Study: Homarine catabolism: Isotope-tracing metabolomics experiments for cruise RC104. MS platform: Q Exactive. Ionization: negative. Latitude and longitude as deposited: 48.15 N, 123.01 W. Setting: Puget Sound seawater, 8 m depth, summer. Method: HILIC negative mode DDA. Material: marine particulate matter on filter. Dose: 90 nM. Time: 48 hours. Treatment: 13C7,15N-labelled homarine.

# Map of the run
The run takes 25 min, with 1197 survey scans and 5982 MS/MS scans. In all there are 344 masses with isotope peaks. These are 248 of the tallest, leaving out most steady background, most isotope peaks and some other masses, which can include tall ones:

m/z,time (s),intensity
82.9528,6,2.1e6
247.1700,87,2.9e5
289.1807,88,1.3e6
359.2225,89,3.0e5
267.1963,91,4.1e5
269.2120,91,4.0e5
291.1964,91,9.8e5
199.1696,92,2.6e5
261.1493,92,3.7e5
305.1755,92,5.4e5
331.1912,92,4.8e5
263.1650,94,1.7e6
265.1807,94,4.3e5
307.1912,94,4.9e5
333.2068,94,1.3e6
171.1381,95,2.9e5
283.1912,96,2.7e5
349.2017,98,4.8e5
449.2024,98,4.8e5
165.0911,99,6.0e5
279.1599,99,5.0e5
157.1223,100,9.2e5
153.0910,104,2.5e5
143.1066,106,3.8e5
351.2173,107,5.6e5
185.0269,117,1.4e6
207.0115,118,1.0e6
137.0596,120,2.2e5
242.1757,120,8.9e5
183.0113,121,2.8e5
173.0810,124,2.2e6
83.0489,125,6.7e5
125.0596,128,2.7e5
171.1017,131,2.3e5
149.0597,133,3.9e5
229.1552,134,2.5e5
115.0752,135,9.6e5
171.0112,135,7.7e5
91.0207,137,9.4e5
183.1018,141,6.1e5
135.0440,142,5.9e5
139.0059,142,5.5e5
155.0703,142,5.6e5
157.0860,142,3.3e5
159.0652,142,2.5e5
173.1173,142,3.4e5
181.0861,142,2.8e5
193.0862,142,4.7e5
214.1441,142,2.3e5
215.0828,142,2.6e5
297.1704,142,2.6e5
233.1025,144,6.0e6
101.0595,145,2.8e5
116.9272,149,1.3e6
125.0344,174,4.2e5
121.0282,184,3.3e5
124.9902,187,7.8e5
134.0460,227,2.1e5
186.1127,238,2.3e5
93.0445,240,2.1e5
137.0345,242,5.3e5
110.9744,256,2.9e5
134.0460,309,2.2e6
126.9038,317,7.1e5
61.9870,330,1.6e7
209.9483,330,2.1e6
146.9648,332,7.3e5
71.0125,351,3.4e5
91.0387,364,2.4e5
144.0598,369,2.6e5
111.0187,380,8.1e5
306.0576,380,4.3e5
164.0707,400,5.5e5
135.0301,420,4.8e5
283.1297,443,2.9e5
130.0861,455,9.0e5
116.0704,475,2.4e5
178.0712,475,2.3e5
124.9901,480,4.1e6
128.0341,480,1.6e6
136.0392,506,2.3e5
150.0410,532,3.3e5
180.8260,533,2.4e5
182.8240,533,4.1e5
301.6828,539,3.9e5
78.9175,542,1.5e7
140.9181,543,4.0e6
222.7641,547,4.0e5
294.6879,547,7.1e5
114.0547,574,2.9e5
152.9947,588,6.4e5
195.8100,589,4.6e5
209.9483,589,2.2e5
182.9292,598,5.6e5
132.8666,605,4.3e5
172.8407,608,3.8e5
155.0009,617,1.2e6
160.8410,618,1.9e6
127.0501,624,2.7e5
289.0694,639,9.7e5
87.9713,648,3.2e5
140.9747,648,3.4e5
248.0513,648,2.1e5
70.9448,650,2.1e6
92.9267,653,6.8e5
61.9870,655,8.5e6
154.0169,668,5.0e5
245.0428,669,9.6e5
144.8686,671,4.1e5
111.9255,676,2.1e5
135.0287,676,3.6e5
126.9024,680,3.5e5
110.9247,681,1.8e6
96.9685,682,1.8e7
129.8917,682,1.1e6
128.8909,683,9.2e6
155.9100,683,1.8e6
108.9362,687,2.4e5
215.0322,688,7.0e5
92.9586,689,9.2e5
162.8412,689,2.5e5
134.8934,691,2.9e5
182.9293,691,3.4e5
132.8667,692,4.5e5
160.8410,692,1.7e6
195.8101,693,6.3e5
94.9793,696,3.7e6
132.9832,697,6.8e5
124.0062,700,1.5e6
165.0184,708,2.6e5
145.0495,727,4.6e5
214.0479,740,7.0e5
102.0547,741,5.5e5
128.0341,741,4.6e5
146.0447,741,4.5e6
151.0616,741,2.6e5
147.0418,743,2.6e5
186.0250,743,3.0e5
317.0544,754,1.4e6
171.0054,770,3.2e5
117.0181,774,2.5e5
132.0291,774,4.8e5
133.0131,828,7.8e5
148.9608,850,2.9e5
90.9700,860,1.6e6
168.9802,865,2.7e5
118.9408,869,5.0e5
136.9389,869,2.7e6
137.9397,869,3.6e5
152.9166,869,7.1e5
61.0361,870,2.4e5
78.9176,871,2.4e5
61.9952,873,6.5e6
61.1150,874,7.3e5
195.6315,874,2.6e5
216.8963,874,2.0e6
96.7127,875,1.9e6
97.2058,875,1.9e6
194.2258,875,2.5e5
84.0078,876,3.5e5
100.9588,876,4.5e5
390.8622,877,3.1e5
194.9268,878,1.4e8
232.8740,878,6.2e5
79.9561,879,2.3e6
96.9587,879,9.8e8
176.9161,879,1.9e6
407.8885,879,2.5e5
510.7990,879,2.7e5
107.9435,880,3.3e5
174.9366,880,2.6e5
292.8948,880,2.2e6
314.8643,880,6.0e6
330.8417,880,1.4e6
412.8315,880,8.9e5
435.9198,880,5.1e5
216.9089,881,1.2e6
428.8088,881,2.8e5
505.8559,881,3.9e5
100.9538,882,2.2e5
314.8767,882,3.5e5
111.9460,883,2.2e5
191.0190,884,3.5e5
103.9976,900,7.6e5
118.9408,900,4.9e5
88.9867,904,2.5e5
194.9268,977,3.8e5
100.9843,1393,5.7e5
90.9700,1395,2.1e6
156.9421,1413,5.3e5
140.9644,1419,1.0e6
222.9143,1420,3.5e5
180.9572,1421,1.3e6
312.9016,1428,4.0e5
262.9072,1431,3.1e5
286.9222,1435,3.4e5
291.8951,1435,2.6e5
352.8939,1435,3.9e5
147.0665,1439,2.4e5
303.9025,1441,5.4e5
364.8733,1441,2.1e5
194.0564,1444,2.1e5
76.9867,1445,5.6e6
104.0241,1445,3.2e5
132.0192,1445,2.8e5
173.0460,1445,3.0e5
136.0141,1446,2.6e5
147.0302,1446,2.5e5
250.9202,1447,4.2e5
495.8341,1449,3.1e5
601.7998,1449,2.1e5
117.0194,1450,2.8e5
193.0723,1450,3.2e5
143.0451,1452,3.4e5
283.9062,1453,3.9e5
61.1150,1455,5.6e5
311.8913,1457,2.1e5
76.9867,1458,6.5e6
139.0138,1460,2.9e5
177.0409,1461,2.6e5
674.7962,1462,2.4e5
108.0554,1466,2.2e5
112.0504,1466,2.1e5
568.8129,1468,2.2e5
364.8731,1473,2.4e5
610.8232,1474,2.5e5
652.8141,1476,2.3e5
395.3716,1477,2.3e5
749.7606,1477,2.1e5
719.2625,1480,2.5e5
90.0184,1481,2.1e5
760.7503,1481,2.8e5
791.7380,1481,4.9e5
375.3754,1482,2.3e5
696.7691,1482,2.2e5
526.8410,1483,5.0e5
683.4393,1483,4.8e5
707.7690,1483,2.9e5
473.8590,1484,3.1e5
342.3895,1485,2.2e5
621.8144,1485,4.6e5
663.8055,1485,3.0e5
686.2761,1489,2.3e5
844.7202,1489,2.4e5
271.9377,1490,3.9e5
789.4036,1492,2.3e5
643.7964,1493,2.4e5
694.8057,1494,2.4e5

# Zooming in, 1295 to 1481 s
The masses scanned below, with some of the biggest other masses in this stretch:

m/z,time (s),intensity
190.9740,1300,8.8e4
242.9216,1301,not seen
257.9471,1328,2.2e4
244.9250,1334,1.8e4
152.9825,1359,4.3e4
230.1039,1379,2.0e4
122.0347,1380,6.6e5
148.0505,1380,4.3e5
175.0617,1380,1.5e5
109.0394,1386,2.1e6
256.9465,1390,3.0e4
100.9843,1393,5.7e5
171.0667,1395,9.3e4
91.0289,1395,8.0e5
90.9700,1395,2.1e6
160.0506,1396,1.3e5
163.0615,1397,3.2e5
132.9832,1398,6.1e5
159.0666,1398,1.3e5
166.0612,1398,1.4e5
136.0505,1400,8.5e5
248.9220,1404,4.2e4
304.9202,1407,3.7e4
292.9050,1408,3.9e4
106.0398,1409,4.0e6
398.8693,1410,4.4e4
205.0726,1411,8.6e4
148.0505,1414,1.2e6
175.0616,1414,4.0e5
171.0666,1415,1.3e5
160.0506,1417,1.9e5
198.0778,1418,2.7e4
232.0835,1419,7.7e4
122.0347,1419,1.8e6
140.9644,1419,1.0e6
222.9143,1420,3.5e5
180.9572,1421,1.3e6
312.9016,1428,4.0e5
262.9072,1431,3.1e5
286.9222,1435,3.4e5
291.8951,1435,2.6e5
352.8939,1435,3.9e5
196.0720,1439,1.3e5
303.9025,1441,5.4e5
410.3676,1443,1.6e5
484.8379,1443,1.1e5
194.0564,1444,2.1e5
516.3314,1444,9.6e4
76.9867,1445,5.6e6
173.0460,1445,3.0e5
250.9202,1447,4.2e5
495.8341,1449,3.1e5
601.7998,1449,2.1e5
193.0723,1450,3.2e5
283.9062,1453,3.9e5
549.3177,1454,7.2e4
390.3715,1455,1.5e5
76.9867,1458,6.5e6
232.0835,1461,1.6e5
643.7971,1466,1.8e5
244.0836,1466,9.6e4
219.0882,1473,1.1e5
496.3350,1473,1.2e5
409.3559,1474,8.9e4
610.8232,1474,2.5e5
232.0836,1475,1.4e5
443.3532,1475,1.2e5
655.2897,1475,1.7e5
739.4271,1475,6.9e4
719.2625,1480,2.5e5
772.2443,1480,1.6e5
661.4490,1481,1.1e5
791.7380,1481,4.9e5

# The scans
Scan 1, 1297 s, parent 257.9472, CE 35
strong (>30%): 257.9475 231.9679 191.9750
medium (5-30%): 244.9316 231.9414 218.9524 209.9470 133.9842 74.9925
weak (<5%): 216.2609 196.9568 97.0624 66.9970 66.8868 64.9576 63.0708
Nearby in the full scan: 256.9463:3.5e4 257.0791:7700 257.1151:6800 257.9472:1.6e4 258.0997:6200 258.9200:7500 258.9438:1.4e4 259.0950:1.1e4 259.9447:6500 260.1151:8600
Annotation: Likely inorganic or metal-containing ion. Confidence 0.80.

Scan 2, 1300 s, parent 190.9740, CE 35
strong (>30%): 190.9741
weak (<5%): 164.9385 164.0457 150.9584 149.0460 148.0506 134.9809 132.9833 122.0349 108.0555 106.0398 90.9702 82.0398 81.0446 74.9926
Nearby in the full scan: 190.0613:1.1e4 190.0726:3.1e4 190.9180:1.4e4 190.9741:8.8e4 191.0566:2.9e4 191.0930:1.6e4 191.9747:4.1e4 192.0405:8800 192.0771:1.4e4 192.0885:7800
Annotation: No confident match or formula.

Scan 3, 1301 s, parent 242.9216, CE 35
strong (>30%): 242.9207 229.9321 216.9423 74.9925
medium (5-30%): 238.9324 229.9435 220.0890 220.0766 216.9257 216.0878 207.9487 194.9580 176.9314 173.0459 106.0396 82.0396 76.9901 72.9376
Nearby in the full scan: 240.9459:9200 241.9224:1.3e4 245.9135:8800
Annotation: Unassigned.

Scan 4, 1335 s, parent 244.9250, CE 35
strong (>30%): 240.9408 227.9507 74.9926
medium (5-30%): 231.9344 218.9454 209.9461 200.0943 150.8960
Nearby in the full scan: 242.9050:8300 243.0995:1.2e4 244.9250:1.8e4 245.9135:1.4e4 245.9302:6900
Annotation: Likely inorganic or metal-containing ion. Confidence 0.80.

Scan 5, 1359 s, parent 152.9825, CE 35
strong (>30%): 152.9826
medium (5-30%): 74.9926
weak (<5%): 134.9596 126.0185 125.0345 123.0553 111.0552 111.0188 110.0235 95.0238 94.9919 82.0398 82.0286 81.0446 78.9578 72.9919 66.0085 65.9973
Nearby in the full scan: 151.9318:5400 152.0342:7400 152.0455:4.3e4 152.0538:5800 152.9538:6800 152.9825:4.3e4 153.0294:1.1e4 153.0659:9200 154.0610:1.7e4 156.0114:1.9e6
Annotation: Tentative composition C6HO5-. Possibly formed in the source.

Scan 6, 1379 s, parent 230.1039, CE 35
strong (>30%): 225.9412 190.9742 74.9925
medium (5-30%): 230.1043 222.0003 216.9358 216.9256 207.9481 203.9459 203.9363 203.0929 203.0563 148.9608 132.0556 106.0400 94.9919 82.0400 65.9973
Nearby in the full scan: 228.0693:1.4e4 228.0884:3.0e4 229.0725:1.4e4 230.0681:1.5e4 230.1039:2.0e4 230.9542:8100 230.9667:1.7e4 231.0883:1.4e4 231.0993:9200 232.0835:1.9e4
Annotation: Low-mass fragments fit 132.0556 C7H6N3-, 106.0400 C5H4N3-, 82.0400 C3H4N3-.

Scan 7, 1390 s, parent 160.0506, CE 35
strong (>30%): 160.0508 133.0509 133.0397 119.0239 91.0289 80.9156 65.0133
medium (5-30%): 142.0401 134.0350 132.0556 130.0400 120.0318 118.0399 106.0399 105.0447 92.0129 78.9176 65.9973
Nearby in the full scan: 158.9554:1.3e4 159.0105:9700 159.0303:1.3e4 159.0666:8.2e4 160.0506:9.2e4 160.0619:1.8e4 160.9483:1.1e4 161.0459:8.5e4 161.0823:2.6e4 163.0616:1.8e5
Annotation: Neutral losses: HCN to 133.0397, CO to 132.0556, CH2O to 130.0400, C2H2O to 118.0399. Low-mass fragments fit 132.0556 C7H6N3-, 130.0400 C7H4N3-, 118.0399 C6H4N3-, 106.0399 C5H4N3-, 105.0447 C6H5N2-, 91.0289 C5H3N2-.

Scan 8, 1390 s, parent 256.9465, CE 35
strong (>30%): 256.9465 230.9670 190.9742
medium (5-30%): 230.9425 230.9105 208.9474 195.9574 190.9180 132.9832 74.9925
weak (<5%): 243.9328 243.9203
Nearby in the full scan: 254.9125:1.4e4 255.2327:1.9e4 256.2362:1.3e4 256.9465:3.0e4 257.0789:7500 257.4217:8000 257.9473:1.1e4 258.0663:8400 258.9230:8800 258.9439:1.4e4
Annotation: Likely inorganic or metal-containing ion. Confidence 0.80.

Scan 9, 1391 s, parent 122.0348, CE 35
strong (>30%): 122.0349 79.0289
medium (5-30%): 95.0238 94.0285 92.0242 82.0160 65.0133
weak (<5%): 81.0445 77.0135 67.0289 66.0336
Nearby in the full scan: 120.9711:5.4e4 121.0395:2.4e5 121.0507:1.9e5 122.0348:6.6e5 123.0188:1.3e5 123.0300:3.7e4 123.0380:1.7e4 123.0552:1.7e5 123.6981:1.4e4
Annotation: Neutral losses: HCN to 95.0238, CH2O to 92.0242, HNCO to 79.0289. Low-mass fragments fit 95.0238 C4H3N2O-, 92.0242 C4H2N3-, 79.0289 C4H3N2-, 67.0289 C3H3N2-, 66.0336 C4H4N-.

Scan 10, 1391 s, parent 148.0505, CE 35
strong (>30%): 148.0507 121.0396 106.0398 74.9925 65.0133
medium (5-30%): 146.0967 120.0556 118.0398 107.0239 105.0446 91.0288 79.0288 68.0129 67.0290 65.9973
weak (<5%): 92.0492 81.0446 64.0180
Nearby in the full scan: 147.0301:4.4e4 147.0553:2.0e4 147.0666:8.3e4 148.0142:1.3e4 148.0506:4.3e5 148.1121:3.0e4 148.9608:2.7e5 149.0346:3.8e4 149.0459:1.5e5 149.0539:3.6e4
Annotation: Neutral losses: HCN to 121.0396, CH2O to 118.0398, C2H2O to 106.0398, HNCO to 105.0446. Low-mass fragments fit 120.0556 C6H6N3-, 118.0398 C6H4N3-, 106.0398 C5H4N3-, 105.0446 C6H5N2-, 92.0492 C6H6N-, 91.0288 C5H3N2-, 81.0446 C4H5N2-, 79.0288 C4H3N2-, 68.0129 C3H2NO-, 67.0290 C3H3N2-, 64.0180 C4H2N-.

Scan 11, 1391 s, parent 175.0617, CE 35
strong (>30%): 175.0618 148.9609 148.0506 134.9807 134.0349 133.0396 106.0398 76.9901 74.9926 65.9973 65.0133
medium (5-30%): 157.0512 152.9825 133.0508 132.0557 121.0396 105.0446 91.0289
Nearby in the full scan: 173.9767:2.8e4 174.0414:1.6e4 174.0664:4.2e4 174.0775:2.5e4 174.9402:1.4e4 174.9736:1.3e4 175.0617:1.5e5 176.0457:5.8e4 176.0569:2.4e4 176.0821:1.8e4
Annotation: Neutral losses: HCN to 148.0506, C2H2O to 133.0508, HNCO to 132.0557. Low-mass fragments fit 133.0508 C6H5N4-, 106.0398 C5H4N3-, 105.0446 C6H5N2-, 91.0289 C5H3N2-.

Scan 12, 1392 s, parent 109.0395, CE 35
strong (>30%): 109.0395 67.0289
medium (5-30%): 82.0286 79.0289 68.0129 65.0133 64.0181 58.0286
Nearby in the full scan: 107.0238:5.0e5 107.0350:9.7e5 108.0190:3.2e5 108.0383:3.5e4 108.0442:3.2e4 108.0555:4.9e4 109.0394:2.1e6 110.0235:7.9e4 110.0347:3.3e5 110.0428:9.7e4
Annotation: Neutral losses: HCN to 82.0286, CH2O to 79.0289, C2H2O to 67.0289. Low-mass fragments fit 82.0286 C4H4NO-, 79.0289 C4H3N2-, 68.0129 C3H2NO-, 67.0289 C3H3N2-, 64.0181 C4H2N-.

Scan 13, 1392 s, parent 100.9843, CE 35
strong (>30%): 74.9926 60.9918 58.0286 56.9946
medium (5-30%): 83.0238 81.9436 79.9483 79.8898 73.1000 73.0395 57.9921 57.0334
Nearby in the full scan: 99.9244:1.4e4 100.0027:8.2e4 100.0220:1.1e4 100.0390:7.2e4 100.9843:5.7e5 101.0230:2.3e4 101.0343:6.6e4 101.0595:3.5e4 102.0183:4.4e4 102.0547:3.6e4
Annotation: Neutral losses: CO2 to 56.9946.

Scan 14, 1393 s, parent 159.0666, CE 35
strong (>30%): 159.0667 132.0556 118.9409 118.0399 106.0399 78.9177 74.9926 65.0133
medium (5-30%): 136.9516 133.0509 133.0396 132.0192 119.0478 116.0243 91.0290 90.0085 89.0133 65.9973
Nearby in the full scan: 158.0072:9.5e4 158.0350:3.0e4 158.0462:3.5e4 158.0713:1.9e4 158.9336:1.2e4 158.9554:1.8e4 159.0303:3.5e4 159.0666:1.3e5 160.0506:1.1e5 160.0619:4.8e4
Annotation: Tentative composition C8H7N4-. This scan alone may not settle the call. Confidence 0.89.
Peak assignments: 159.0667: precursor | 133.0509: C6H5N4- (C2H2 lost) | 132.0556: C7H6N3- (HCN lost) | 119.0478: C6H5N3-• | 118.0399: C6H4N3- (C2H3N lost) | 106.0399: C5H4N3- (C3H3N lost) | 91.0290: C5H3N2- (C3H4N2 lost) | 90.0085: C4N3- (C4H7N lost) | 65.0133: C3HN2- (C5H6N2 lost)

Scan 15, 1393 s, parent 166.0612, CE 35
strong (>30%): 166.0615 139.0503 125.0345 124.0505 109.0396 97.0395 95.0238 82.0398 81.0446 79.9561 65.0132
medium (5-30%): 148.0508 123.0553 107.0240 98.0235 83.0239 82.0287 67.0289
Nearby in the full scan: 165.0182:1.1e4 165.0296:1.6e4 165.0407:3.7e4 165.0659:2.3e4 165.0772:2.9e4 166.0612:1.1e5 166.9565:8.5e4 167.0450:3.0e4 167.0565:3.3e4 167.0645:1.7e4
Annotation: Neutral losses: HCN to 139.0503, C2H2O to 124.0505, HNCO to 123.0553. Low-mass fragments fit 139.0503 C6H7N2O2-, 125.0345 C5H5N2O2-, 124.0505 C5H6N3O-, 123.0553 C6H7N2O-, 109.0396 C5H5N2O-, 98.0235 C4H4NO2-, 97.0395 C4H5N2O-, 95.0238 C4H3N2O-, 83.0239 C3H3N2O-, 82.0398 C3H4N3-, 82.0287 C4H4NO-, 81.0446 C4H5N2-, 67.0289 C3H3N2-.

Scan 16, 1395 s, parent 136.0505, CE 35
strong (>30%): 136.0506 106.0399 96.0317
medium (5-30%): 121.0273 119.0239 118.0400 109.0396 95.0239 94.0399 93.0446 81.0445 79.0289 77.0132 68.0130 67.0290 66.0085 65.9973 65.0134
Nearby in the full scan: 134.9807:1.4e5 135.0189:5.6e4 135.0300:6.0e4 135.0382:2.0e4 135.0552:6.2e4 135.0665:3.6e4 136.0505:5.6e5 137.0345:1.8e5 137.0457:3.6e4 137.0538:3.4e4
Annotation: Neutral losses: H2O to 118.0400, HCN to 109.0396, CH2O to 106.0399, C2H2O to 94.0399. Low-mass fragments fit 118.0400 C6H4N3-, 109.0396 C5H5N2O-, 106.0399 C5H4N3-, 95.0239 C4H3N2O-, 94.0399 C4H4N3-, 93.0446 C5H5N2-, 81.0445 C4H5N2-, 79.0289 C4H3N2-, 68.0130 C3H2NO-, 67.0290 C3H3N2-.

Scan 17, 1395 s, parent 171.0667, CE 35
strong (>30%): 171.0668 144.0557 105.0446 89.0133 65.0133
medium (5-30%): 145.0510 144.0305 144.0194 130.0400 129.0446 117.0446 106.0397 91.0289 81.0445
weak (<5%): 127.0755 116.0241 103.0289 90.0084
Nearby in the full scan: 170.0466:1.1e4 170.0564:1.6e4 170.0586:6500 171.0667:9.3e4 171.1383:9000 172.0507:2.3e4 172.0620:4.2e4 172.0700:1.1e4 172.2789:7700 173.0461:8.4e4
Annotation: Tentative composition C9H7N4-. The call may need more than this one scan. Confidence 0.81.
Ranked candidates for C9H8N4 [M-H]-: 2-(2-phenylhydrazinyl)propanedinitrile, N#CC(C#N)NNc1ccccc1 (0.14) | CC(CC(C#N)C#N)C(C#N)C#N (in silico) (0.05) | 2-ethylpropane-1,1,3,3-tetracarbonitrile, CCC(C(C#N)C#N)C(C#N)C#N (0.04) | other (0.77)
Peak assignments: 171.0668: precursor | 145.0510: C7H5N4- (C2H2 lost) | 144.0557: C8H6N3- (HCN lost) | 130.0400: C7H4N3- (C2H3N lost) | 129.0446: C8H5N2- (CH2N2 lost) | 117.0446: C7H5N2- (C2H2N2 lost) | 106.0397: C5H4N3- (C4H3N lost) | 105.0446: C6H5N2- (C3H2N2 lost) | 91.0289: C5H3N2- (C4H4N2 lost) | 90.0084: C4N3- (C5H7N lost) | 65.0133: C3HN2-

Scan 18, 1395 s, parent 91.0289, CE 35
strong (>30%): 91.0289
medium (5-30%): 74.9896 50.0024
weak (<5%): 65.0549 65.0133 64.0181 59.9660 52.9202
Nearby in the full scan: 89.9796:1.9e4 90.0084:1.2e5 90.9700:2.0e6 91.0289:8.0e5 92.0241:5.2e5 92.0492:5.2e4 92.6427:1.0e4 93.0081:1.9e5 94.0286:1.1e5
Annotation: Low-mass fragments fit 64.0181 C4H2N-. The spectrum may be mixed.

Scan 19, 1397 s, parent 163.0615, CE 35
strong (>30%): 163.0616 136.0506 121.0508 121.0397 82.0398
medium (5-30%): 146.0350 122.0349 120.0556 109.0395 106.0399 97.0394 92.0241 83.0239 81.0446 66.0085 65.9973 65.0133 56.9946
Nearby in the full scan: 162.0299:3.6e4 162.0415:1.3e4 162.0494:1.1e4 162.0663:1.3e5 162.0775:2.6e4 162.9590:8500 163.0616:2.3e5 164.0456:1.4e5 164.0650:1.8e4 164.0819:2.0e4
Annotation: Tentative composition C7H7N4O-. The call may need more than this one scan. Confidence 0.71.
Peak assignments: 163.0616: precursor | 146.0350: C7H4N3O- (NH3 lost) | 136.0506: C6H6N3O- (HCN lost) | 122.0349: C5H4N3O- (C2H3N lost) | 121.0508: C5H5N4- (C2H2O lost) | 121.0397: C6H5N2O- (CH2N2 lost) | 120.0556: C6H6N3- (HNCO lost) | 109.0395: C5H5N2O- (C2H2N2 lost) | 106.0399: C5H4N3- (C2H3NO lost) | 97.0394: C4H5N2O- (C3H2N2 lost) | 92.0241: C4H2N3- (C3H5NO lost) | 83.0239: C3H3N2O- (C4H4N2 lost) | 82.0398: C3H4N3- (C4H3NO lost) | 81.0446: C4H5N2- (C3H2N2O lost) | 65.9973: C3NO- (C4H7N3 lost) | 65.0133: C3HN2- (C4H6N2O lost)

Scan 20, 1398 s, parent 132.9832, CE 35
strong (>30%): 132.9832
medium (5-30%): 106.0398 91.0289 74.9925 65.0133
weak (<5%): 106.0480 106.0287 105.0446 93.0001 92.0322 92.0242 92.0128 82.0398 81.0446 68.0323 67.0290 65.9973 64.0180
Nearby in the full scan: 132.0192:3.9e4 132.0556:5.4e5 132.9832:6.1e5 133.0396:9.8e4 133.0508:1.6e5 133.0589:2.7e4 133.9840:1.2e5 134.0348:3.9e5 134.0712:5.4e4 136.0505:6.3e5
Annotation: Not annotated.

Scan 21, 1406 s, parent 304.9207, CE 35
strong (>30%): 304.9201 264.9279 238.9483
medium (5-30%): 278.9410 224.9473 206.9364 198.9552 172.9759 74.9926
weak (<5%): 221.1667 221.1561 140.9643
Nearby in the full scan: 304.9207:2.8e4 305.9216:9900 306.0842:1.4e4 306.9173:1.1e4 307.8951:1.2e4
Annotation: Likely inorganic or metal-containing ion. Confidence 0.65.

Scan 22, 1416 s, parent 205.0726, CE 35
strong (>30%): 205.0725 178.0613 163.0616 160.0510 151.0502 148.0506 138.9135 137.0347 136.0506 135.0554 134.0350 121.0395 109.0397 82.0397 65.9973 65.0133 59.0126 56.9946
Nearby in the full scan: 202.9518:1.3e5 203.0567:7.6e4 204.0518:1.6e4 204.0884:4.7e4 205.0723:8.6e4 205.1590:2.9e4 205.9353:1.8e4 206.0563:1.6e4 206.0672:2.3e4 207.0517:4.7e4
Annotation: Tentative composition C9H9N4O2-. The call may need more than this one scan. Confidence 0.78.
Peak assignments: 205.0725: precursor | 178.0613: C8H8N3O2- (HCN lost) | 163.0616: C7H7N4O- (C2H2O lost) | 160.0510: C8H6N3O- (CH3NO lost) | 151.0502: C7H7N2O2- (C2H2N2 lost) | 148.0506: C7H6N3O- (C2H3NO lost) | 137.0347: C6H5N2O2- (C3H4N2 lost) | 136.0506: C6H6N3O- (C3H3NO lost) | 135.0554: C7H7N2O- (C2H2N2O lost) | 134.0350: C6H4N3O- (C3H5NO lost) | 121.0395: C6H5N2O- (C3H4N2O lost) | 109.0397: C5H5N2O- (C4H4N2O lost) | 82.0397: C3H4N3- | 65.9973: C3NO- | 65.0133: C3HN2- | 59.0126: C2H3O2-

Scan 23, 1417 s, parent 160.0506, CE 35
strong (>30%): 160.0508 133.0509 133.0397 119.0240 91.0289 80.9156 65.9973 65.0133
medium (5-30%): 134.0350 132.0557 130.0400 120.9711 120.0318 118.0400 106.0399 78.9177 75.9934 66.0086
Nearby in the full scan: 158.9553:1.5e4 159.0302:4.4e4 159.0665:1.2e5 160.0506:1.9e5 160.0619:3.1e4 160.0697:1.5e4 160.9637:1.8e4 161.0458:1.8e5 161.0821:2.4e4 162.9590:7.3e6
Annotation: Neutral losses: HCN to 133.0397, CO to 132.0557, CH2O to 130.0400, C2H2O to 118.0400. Low-mass fragments fit 132.0557 C7H6N3-, 130.0400 C7H4N3-, 118.0400 C6H4N3-, 106.0399 C5H4N3-, 91.0289 C5H3N2-.

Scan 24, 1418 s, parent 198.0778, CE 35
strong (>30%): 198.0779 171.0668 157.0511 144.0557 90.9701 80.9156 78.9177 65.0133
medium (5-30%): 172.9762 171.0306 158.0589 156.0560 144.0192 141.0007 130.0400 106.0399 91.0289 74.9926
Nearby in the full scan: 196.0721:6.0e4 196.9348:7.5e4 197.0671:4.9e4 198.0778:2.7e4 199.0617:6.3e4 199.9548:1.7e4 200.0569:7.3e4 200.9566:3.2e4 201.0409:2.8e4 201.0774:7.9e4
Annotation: Tentative composition C10H8N5-. Another ion of the same compound would help confirm this. Confidence 0.63.
Peak assignments: 198.0779: precursor | 171.0668: C9H7N4- (HCN lost) | 158.0589: C8H6N4-• | 157.0511: C8H5N4- (C2H3N lost) | 156.0560: C9H6N3- (CH2N2 lost) | 144.0557: C8H6N3- (C2H2N2 lost) | 130.0400: C7H4N3- (C3H4N2 lost) | 106.0399: C5H4N3- (C5H4N2 lost) | 91.0289: C5H3N2- | 65.0133: C3HN2-

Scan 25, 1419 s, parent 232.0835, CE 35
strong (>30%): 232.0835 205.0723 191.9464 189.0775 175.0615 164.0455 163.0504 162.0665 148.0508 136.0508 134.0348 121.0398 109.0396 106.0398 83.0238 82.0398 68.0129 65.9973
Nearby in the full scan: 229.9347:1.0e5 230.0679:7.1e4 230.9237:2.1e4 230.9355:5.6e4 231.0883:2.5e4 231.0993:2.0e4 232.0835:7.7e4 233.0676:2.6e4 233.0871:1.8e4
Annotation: Low-mass fragments fit 109.0396 C5H5N2O-, 106.0398 C5H4N3-, 83.0238 C3H3N2O-, 82.0398 C3H4N3-, 68.0129 C3H2NO-.

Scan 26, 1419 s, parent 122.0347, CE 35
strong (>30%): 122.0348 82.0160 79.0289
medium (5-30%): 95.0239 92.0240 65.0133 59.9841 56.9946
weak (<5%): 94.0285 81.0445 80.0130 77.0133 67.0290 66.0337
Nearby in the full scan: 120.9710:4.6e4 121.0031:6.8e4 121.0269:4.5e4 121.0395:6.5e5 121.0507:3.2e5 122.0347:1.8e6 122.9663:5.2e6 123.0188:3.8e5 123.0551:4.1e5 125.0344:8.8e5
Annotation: Neutral losses: HCN to 95.0239, CH2O to 92.0240, HNCO to 79.0289. Low-mass fragments fit 95.0239 C4H3N2O-, 92.0240 C4H2N3-, 80.0130 C4H2NO-, 79.0289 C4H3N2-, 67.0290 C3H3N2-, 66.0337 C4H4N-.

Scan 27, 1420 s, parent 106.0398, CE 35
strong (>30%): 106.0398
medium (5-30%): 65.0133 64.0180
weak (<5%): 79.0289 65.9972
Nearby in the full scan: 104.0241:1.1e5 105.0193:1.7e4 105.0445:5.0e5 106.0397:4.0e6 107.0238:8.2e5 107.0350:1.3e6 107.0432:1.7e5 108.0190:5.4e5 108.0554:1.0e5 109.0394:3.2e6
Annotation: Low-mass fragments fit 79.0289 C4H3N2-, 64.0180 C4H2N-.

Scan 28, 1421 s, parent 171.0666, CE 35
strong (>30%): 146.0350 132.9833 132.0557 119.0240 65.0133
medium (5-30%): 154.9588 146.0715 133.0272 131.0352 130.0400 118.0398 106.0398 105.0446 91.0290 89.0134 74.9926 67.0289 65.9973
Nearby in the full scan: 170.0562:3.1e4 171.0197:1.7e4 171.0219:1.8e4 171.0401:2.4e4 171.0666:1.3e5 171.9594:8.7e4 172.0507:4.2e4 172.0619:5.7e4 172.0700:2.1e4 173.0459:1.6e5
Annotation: Tentative composition C8H11O4-. Another ion of the same compound would help confirm this. Much of the strong signal is not assigned to this ion.

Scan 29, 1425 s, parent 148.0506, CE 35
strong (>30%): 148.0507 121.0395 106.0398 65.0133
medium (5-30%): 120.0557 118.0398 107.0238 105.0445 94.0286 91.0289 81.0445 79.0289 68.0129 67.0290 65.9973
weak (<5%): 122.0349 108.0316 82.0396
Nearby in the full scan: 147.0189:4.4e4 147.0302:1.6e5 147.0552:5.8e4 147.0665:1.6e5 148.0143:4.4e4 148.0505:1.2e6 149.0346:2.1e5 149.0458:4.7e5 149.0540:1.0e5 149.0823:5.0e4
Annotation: Neutral losses: HCN to 121.0395, CH2O to 118.0398, C2H2O to 106.0398, HNCO to 105.0445. Low-mass fragments fit 122.0349 C5H4N3O-, 120.0557 C6H6N3-, 118.0398 C6H4N3-, 106.0398 C5H4N3-, 105.0445 C6H5N2-, 91.0289 C5H3N2-, 82.0396 C3H4N3-, 81.0445 C4H5N2-, 79.0289 C4H3N2-, 68.0129 C3H2NO-, 67.0290 C3H3N2-.

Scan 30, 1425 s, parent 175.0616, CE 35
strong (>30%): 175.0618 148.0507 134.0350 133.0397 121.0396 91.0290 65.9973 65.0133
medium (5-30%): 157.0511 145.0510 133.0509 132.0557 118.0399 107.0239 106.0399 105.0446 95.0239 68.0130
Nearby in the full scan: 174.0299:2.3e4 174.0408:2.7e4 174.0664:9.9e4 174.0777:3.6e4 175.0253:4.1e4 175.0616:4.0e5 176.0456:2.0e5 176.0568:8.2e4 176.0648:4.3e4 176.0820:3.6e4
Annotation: Neutral losses: HCN to 148.0507, CH2O to 145.0510, C2H2O to 133.0509, HNCO to 132.0557. Low-mass fragments fit 133.0509 C6H5N4-, 118.0399 C6H4N3-, 106.0399 C5H4N3-, 105.0446 C6H5N2-, 95.0239 C4H3N2O-, 91.0290 C5H3N2-, 68.0130 C3H2NO-. Ranked ion formulas (unconfirmed): C8H7N4O-, score 0.42.

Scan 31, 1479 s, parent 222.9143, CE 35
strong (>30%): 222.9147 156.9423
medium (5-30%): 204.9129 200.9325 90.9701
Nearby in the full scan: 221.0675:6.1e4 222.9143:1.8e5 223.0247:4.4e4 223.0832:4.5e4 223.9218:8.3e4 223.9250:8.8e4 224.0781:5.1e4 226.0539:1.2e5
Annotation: Likely inorganic or metal-containing ion. Confidence 0.80.

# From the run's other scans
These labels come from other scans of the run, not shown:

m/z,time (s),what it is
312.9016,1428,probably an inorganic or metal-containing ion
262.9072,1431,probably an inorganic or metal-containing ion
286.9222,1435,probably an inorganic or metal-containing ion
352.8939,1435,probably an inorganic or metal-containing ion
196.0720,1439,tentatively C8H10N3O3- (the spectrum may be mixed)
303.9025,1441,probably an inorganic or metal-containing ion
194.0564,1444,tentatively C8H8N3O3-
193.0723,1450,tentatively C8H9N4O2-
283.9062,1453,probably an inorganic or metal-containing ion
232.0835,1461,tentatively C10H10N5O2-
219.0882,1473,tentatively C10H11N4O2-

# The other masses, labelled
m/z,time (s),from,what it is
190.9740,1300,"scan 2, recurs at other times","not assigned (perhaps background, or a peak's tail)"
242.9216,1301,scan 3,not assigned
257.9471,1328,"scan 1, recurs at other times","probably an inorganic or metal-containing ion (perhaps background, or a peak's tail)"
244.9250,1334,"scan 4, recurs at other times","probably an inorganic or metal-containing ion (perhaps background, or a peak's tail)"
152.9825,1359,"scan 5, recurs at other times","tentatively C6HO5- (perhaps background, or a peak's tail)"
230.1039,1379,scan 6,not assigned
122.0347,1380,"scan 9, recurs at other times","not assigned (perhaps background, or a peak's tail)"
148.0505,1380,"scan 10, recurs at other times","not assigned (perhaps background, or a peak's tail)"
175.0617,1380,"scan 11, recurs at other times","not assigned (perhaps background, or a peak's tail)"
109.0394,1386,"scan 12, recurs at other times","not assigned (perhaps background, or a peak's tail)"
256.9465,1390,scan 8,probably an inorganic or metal-containing ion
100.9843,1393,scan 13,not assigned
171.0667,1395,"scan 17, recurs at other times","tentatively C9H7N4- (perhaps background, or a peak's tail)"
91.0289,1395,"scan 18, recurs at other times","not assigned (perhaps background, or a peak's tail)"
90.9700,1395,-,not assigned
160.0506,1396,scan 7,not assigned
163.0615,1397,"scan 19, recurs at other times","tentatively C7H7N4O- (perhaps background, or a peak's tail)"
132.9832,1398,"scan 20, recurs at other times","not assigned (perhaps background, or a peak's tail)"
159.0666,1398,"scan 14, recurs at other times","tentatively C8H7N4- (perhaps background, or a peak's tail)"
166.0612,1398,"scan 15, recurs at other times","not assigned (perhaps background, or a peak's tail)"
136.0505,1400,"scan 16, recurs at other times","not assigned (perhaps background, or a peak's tail)"
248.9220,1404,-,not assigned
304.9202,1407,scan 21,probably an inorganic or metal-containing ion
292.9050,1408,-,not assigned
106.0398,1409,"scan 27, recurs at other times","not assigned (perhaps background, or a peak's tail)"
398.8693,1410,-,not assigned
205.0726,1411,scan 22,tentatively C9H9N4O2-
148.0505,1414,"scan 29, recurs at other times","not assigned (perhaps background, or a peak's tail)"
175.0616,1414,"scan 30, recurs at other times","not assigned (perhaps background, or a peak's tail)"
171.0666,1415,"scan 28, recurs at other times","tentatively C8H11O4- (the spectrum may be mixed) (perhaps background, or a peak's tail)"
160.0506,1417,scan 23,not assigned
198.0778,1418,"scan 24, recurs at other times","tentatively C10H8N5- (perhaps background, or a peak's tail)"
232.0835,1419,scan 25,not assigned
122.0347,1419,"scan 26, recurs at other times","not assigned (perhaps background, or a peak's tail)"
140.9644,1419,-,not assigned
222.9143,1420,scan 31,probably an inorganic or metal-containing ion
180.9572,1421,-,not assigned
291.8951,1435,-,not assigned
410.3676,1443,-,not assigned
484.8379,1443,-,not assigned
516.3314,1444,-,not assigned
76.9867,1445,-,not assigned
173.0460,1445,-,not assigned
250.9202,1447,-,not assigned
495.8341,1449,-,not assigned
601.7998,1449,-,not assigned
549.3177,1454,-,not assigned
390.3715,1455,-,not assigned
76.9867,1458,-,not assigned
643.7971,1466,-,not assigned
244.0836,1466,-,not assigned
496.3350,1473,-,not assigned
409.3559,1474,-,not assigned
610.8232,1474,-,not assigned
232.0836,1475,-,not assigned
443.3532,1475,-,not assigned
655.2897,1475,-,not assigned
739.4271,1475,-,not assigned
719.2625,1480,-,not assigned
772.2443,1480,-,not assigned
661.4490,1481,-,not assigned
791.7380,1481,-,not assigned